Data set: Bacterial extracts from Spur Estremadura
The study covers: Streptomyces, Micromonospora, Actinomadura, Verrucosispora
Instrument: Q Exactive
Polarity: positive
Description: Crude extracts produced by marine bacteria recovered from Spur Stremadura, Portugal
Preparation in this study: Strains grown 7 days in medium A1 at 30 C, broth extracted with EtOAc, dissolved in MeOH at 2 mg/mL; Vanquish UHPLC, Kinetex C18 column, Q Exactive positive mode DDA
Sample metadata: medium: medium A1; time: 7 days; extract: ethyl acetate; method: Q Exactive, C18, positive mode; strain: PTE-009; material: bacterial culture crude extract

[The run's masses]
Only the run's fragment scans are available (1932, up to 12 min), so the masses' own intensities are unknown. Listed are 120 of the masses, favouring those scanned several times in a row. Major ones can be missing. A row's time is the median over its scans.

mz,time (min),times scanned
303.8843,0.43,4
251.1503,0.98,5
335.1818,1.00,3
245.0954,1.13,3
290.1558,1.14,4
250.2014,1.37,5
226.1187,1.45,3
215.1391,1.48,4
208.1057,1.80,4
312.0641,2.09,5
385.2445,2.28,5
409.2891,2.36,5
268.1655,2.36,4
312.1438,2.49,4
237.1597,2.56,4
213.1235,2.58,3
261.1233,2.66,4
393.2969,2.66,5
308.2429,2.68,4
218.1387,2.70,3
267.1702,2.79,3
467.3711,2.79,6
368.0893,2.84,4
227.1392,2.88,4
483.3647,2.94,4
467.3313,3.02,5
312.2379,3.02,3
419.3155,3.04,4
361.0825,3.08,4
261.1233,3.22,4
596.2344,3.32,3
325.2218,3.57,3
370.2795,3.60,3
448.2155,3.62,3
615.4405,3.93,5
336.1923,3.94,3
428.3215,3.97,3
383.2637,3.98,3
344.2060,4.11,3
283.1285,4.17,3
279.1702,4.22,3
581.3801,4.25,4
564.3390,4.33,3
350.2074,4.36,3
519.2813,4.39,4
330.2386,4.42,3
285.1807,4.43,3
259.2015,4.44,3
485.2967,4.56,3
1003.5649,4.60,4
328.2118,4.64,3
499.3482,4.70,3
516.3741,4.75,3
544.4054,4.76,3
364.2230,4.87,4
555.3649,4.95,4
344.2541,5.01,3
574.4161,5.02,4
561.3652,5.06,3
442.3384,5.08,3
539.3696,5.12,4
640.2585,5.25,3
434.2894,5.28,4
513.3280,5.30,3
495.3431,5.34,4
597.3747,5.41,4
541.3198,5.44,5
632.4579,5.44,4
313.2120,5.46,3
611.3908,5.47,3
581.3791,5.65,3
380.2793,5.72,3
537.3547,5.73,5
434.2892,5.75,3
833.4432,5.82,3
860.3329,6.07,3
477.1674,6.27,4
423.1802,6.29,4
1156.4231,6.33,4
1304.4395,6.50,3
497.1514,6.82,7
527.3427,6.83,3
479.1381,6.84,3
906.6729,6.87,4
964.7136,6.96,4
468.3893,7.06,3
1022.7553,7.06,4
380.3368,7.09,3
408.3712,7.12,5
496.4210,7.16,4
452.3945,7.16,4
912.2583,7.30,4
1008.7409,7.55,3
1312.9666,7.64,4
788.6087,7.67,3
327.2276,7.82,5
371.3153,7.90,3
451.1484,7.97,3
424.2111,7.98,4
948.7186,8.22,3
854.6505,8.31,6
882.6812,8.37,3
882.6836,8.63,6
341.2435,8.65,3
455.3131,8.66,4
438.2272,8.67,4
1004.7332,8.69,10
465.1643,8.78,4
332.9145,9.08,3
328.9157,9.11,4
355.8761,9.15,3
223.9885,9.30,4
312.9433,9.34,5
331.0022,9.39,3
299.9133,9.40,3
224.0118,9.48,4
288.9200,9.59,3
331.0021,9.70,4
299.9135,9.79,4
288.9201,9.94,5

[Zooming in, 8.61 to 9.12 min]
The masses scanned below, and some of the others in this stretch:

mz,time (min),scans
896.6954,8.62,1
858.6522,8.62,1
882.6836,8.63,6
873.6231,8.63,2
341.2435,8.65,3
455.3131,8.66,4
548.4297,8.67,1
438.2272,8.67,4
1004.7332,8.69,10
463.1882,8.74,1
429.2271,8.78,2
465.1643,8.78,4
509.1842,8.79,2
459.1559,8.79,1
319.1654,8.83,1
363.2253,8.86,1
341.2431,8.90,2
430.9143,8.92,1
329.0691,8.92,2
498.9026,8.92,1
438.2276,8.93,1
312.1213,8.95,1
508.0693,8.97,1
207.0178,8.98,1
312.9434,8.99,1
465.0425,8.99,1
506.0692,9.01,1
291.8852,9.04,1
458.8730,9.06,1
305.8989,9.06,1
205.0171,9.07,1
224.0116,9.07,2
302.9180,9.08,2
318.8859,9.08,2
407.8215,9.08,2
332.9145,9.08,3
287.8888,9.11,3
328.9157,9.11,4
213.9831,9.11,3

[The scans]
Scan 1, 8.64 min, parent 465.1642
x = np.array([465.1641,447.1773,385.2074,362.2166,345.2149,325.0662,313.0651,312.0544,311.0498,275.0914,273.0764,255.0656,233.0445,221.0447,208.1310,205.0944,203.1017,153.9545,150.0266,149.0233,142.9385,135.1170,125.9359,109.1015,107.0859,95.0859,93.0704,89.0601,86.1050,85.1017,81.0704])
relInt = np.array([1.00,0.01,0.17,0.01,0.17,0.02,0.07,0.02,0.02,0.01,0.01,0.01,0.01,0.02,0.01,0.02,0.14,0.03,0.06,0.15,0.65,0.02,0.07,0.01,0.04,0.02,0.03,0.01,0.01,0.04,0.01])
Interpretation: Mass differences fit SO3 to 385.2074. Fragments with one fitting formula: 85.1017 C6H13+. No confident formula. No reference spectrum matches.

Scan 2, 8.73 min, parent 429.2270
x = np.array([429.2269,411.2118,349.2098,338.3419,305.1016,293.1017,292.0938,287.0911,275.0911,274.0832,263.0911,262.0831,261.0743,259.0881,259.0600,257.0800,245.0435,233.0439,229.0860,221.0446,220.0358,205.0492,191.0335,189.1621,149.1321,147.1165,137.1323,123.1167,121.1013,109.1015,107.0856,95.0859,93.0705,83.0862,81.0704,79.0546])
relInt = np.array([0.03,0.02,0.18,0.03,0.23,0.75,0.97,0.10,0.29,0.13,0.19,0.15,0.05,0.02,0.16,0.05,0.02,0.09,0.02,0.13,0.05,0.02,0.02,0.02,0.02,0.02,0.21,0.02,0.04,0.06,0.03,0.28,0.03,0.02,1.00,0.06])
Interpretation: Formula candidates: C25H33O6+ 0.50. If C25H33O6+: fragments: 305.1016 C16H17O6+, 293.1017 C15H17O6+, 287.0911 C16H15O5+, 275.0911 C15H15O5+, 263.0911 C14H15O5+, 261.0743 C14H13O5+, 259.0600 C14H11O5+, 257.0800 C15H13O4+, 233.0439 C12H9O5+, 221.0446 C11H9O5+, 137.1323 C10H17+, 109.1015 C8H13+, 95.0859 C7H11+, 81.0704 C6H9+, 79.0546 C6H7+. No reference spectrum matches.

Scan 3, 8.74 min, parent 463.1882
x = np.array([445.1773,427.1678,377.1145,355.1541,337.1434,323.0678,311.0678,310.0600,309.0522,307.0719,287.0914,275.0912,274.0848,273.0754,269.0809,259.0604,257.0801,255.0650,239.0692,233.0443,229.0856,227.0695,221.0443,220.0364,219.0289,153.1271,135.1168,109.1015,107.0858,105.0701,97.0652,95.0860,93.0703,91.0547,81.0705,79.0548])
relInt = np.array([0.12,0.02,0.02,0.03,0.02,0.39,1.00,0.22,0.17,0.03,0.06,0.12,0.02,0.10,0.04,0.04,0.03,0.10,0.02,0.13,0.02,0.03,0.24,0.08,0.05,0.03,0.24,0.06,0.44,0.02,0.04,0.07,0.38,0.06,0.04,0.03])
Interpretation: Mass differences fit H2O to 445.1773. Formula candidates: C24H32O7P+ 0.42; C26H27N2O6+ 0.16. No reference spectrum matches.

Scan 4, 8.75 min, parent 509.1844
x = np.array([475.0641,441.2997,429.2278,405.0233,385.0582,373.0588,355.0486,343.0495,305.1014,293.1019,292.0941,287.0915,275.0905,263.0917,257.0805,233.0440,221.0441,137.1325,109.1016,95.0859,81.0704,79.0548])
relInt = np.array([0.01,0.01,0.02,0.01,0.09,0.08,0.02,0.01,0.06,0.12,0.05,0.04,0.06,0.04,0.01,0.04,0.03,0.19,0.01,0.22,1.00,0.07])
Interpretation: Best ion formula, uncertain: C26H30NaO9+. Another ion of the same compound would help confirm this. Estimated probability 0.55.
Fragment ions:
  79.0548 C6H7+
  81.0704 C6H9+
  95.0859 C7H11+
  137.1325 C10H17+
  373.0588 C18H13O9+

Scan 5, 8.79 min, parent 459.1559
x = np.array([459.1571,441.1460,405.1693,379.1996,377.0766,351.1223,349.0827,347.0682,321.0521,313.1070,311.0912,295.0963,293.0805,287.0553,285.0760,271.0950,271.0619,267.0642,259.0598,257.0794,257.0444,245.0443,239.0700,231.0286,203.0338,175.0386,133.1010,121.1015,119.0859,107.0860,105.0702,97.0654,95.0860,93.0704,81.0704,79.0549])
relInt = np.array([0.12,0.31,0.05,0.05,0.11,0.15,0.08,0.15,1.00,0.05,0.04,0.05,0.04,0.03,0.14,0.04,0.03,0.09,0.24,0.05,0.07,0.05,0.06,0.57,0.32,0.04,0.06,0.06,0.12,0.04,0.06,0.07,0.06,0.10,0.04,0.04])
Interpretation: Mass differences fit H2O to 441.1460. Formula candidates: C24H28O7P+ 0.67; C26H23N2O6+ 0.24. If C24H28O7P+: peaks explained: 441.1460 C24H26O6P+, 377.0766 C18H18O7P+, 349.0827 C17H18O6P+, 347.0682 C17H16O6P+, 321.0521 C15H14O6P+, 133.1010 C10H13+, 121.1015 C9H13+, 119.0859 C9H11+, 105.0702 C8H9+, 97.0654 C6H9O+, 95.0860 C7H11+, 93.0704 C7H9+, 81.0704 C6H9+. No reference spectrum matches.

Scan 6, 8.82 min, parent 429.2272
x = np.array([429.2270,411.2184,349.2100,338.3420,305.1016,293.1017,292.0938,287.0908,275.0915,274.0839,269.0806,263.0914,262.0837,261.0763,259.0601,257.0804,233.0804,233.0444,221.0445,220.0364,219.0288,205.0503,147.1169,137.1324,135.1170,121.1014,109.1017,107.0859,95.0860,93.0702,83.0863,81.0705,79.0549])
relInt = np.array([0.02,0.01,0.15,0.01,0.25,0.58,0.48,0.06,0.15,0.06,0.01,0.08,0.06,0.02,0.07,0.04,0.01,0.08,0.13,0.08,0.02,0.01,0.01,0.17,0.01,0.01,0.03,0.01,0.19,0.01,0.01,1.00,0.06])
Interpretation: Formula candidates: C25H33O6+ 0.83. If C25H33O6+: fragment formulas: 305.1016 C16H17O6+, 293.1017 C15H17O6+, 287.0908 C16H15O5+, 275.0915 C15H15O5+, 263.0914 C14H15O5+, 259.0601 C14H11O5+, 233.0444 C12H9O5+, 221.0445 C11H9O5+, 137.1324 C10H17+, 95.0860 C7H11+, 81.0705 C6H9+, 79.0549 C6H7+. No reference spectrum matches.

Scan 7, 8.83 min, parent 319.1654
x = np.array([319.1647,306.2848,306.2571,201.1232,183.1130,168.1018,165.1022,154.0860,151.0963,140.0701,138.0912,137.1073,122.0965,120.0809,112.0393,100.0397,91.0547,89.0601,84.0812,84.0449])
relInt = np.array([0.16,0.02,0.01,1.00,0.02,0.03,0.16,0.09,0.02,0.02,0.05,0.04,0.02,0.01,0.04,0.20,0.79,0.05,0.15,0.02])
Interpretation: C17H23N2O4+; most likely C17H22N2O4 as [M+H]+. No structure assigned. Estimated probability 0.98.
Fragment ions:
  84.0812 C5H10N+
  91.0547 C7H7+
  100.0397 C4H6NO2+
  138.0912 C8H12NO+
  154.0860 C8H12NO2+
  165.1022 C9H13N2O+
  201.1232 C9H17N2O3+
  319.1647 C17H23N2O4+ precursor
Possible structures for C17H22N2O4 [M+H]+ (probability):
  Terragine B, O=C(Cc1ccccc1)N(O)CCCCCN1C(=O)CCC1=O 0.44
  not listed 0.56

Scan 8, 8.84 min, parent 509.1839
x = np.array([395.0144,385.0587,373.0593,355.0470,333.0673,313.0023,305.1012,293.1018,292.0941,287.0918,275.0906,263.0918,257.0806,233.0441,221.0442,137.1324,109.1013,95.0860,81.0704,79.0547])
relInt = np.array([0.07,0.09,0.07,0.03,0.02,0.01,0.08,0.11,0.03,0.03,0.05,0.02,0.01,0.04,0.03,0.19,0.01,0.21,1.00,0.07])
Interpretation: Formula candidates: C28H29O9+ 0.18; C25H33O9S+ 0.12. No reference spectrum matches.

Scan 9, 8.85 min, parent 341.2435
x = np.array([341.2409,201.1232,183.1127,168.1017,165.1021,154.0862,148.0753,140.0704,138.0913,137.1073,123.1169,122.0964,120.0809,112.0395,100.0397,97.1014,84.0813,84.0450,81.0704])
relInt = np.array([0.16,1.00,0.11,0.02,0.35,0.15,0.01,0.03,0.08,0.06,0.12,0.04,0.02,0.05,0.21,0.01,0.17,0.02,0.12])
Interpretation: C18H33N2O4+; most likely C18H32N2O4 as [M+H]+. No structure assigned. Estimated probability 0.83.
Fragment ions:
  81.0704 C6H9+
  84.0813 C5H10N+
  100.0397 C4H6NO2+
  112.0395 C5H6NO2+
  123.1169 C9H15+
  137.1073 C8H13N2+
  138.0913 C8H12NO+
  154.0862 C8H12NO2+
  165.1021 C9H13N2O+
  183.1127 C9H15N2O2+
  201.1232 C9H17N2O3+
  341.2409 C18H33N2O4+ precursor

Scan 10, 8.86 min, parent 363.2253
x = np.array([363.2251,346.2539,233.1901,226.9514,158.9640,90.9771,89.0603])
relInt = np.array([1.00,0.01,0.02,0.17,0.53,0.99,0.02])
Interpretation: Comes out with scan 9, and the two masses fit one molecule, C18H32N2O4, as [M+H]+ there and [M+Na]+ here. So this ion is probably C18H32N2NaO4+.

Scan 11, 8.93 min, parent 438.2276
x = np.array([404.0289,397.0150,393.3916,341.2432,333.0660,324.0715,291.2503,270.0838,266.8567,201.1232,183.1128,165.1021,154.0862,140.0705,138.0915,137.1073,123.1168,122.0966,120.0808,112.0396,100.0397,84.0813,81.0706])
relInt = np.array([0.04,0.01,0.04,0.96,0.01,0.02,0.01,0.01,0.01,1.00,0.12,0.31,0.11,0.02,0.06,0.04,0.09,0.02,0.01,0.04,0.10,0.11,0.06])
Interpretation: Fragments with one fitting formula: 84.0813 C5H10N+, 81.0706 C6H9+. No confident formula. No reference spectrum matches.

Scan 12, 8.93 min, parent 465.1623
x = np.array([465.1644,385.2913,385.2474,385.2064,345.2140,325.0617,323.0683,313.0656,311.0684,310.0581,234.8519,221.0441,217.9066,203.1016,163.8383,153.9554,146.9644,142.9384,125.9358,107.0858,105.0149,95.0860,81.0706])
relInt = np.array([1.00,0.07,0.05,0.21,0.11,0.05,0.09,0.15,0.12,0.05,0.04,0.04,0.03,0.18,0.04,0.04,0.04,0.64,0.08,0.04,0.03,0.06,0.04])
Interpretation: Mass differences fit SO3 to 385.2064. Fragments with one fitting formula: 81.0706 C6H9+. No confident formula. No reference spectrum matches.

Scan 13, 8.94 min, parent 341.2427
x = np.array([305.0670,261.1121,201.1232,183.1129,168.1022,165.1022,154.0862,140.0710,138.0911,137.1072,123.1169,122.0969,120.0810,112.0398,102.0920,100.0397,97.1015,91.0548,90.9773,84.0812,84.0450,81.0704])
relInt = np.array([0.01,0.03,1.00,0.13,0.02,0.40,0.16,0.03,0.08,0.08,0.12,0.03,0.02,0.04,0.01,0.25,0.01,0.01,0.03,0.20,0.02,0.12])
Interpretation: C18H33N2O4+; most likely C18H32N2O4 as [M+H]+. No structure assigned. Estimated probability 0.83.
Fragment ions:
  81.0704 C6H9+
  84.0812 C5H10N+
  100.0397 C4H6NO2+
  112.0398 C5H6NO2+
  123.1169 C9H15+
  137.1072 C8H13N2+
  138.0911 C8H12NO+
  154.0862 C8H12NO2+
  165.1022 C9H13N2O+
  183.1129 C9H15N2O2+
  201.1232 C9H17N2O3+

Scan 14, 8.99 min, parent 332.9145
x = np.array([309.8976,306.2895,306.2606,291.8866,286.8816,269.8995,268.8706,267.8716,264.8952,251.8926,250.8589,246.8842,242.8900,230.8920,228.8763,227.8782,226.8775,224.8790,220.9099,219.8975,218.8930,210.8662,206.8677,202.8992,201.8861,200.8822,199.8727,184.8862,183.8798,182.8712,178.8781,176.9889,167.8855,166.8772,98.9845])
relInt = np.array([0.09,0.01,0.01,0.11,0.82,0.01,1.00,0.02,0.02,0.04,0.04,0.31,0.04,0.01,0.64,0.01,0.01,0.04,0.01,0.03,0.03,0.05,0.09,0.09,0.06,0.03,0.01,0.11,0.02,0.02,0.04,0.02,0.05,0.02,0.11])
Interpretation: Likely inorganic or metal-containing ion. Estimated probability 0.80.

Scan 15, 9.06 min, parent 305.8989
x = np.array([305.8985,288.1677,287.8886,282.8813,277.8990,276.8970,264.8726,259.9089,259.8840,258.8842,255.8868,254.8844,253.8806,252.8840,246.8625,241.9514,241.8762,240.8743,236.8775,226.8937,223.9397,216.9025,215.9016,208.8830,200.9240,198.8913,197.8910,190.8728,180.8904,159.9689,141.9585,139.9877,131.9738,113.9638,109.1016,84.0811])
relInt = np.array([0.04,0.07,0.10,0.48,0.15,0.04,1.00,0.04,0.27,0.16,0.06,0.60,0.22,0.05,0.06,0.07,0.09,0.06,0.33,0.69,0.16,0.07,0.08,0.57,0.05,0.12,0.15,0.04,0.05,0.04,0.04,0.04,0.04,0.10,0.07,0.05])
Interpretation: Likely inorganic or metal-containing ion. Estimated probability 0.80.

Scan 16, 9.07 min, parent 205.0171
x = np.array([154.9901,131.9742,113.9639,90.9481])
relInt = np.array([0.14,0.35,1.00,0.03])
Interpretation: Likely inorganic or metal-containing ion. Estimated probability 0.80.

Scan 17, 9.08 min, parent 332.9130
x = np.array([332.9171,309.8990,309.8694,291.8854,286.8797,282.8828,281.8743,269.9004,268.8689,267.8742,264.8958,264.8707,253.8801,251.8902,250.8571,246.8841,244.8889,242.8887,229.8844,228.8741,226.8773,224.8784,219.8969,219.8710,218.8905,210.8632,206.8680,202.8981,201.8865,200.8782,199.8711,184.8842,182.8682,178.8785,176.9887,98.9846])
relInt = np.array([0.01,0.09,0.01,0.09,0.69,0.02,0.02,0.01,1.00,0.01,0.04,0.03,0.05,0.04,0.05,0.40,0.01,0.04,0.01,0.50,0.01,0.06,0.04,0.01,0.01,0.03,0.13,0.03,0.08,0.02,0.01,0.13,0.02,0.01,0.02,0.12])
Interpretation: Likely inorganic or metal-containing ion. Estimated probability 0.80.

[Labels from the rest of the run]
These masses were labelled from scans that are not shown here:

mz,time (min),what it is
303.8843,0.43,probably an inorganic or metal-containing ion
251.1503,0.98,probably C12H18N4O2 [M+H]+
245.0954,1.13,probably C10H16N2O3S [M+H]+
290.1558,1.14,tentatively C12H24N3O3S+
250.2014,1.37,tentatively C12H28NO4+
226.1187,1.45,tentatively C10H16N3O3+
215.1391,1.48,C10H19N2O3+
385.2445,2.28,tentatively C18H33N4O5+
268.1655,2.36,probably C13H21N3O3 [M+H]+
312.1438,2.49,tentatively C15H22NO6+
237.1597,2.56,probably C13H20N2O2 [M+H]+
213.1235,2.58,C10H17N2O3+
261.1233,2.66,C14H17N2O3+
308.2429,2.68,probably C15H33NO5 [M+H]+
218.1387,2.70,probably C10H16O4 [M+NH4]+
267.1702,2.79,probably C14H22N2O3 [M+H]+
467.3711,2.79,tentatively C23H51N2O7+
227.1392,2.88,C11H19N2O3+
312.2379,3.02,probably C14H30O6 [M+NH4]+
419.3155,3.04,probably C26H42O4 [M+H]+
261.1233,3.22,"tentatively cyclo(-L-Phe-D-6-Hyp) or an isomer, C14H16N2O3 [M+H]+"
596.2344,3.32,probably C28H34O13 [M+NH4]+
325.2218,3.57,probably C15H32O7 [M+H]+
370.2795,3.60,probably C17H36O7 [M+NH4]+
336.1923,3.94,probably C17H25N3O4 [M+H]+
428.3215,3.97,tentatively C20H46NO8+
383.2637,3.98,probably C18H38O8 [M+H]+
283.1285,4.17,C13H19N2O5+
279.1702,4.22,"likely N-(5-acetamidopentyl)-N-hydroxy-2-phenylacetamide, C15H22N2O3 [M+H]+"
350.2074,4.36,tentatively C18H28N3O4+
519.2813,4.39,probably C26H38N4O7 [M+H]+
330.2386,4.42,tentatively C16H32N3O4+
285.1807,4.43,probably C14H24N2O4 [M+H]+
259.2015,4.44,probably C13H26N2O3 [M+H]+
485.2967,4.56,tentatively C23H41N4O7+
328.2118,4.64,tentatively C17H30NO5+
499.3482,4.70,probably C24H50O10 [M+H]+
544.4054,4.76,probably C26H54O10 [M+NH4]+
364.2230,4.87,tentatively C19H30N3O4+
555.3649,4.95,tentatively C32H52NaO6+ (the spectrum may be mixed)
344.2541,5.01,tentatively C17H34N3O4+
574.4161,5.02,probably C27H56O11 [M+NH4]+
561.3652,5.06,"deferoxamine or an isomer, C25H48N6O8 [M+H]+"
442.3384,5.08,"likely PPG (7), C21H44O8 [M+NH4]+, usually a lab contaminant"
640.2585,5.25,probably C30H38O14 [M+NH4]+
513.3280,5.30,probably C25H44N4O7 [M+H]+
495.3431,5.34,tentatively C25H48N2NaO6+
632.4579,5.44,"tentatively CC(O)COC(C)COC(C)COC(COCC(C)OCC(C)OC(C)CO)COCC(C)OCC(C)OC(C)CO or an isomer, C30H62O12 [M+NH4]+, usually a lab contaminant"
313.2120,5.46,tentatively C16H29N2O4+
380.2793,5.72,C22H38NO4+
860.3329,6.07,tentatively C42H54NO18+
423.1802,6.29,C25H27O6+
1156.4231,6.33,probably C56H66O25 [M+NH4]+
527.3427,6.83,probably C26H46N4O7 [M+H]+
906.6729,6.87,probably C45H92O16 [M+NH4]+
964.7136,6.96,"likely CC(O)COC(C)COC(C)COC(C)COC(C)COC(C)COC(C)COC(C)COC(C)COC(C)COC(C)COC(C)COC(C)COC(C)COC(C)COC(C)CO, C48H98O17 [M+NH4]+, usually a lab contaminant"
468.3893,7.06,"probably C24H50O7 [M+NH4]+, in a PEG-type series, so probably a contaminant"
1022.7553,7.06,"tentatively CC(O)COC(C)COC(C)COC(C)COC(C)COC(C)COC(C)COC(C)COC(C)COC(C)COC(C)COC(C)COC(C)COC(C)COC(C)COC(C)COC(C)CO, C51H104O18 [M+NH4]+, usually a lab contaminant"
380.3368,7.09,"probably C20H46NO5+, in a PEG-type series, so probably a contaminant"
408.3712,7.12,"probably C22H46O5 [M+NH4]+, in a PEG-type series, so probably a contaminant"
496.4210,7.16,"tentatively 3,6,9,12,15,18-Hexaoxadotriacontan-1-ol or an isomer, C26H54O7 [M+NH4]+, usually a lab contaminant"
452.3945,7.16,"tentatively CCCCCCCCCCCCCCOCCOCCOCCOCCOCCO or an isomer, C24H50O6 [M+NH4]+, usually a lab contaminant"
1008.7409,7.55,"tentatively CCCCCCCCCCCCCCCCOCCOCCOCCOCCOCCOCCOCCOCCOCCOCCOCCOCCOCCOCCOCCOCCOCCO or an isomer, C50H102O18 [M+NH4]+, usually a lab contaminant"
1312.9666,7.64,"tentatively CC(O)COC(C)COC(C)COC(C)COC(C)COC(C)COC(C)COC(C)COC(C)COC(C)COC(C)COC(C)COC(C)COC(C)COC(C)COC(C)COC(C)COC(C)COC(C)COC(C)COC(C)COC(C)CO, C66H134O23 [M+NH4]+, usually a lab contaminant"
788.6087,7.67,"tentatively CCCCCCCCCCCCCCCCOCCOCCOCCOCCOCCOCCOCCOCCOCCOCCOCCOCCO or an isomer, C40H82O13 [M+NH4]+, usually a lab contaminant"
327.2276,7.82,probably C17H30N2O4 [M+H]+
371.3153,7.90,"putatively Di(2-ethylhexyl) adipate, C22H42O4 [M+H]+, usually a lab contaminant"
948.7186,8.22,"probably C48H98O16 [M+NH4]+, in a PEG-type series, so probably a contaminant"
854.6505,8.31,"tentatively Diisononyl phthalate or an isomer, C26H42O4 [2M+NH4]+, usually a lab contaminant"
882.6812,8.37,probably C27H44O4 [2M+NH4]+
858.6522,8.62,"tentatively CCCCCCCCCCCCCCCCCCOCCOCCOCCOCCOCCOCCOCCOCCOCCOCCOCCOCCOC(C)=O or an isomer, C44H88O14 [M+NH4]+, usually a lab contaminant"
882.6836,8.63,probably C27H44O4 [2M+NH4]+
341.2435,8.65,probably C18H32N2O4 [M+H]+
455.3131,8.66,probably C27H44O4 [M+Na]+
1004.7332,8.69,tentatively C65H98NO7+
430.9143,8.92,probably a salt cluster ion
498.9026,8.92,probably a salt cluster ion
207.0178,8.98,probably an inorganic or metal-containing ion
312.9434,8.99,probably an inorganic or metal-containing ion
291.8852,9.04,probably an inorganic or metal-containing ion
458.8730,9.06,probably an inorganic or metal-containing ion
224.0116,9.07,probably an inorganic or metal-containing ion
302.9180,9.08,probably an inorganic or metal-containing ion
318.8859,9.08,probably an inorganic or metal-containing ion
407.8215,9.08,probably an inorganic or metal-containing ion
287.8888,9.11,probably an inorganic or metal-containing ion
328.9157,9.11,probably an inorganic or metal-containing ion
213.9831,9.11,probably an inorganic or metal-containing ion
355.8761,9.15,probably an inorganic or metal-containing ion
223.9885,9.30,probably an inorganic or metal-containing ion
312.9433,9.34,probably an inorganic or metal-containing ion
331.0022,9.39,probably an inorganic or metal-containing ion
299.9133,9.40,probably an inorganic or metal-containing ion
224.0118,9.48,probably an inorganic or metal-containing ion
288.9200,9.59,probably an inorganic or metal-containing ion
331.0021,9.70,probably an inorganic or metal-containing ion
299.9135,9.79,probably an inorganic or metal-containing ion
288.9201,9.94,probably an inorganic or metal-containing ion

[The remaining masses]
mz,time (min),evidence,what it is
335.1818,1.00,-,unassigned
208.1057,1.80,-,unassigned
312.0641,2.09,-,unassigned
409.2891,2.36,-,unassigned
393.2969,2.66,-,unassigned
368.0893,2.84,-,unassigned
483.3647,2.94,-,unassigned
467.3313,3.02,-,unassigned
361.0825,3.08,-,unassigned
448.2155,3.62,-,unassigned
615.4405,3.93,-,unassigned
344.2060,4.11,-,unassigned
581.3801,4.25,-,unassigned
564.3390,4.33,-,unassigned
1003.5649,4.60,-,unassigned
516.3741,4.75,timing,probably [M+NH4]+ of the molecule that gives 499.3482 (C24H50O10)
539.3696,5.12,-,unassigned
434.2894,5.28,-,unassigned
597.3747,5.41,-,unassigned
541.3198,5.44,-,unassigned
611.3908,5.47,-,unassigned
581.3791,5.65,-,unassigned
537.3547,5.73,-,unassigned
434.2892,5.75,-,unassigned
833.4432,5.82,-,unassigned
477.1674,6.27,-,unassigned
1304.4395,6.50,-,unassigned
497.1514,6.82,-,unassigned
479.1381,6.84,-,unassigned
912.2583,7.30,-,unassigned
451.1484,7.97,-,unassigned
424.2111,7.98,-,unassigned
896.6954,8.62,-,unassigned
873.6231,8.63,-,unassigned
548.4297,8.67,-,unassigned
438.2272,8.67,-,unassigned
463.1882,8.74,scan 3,unassigned
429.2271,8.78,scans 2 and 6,unassigned
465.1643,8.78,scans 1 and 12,unassigned
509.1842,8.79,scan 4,tentatively C26H30NaO9+
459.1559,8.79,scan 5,unassigned
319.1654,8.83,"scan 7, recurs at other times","probably C17H22N2O4 [M+H]+ (perhaps background, or a peak's tail)"
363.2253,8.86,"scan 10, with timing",probably [M+Na]+ of the molecule that gives 341.2431 (C18H32N2O4)
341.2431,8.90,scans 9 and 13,probably C18H32N2O4 [M+H]+
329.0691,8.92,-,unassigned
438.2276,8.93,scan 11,unassigned
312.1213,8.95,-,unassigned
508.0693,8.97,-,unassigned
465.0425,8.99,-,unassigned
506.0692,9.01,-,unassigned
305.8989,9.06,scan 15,probably an inorganic or metal-containing ion
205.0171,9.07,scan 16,probably an inorganic or metal-containing ion
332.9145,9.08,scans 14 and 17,probably an inorganic or metal-containing ion

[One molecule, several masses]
- At 4.70 min, 2 masses probably come from one molecule, C24H50O10: 499.3482 [M+H]+ and 516.3741 [M+NH4]+.
- At 8.90 min, 2 masses probably come from one molecule, C18H32N2O4: 341.2431 [M+H]+ and 363.2253 [M+Na]+.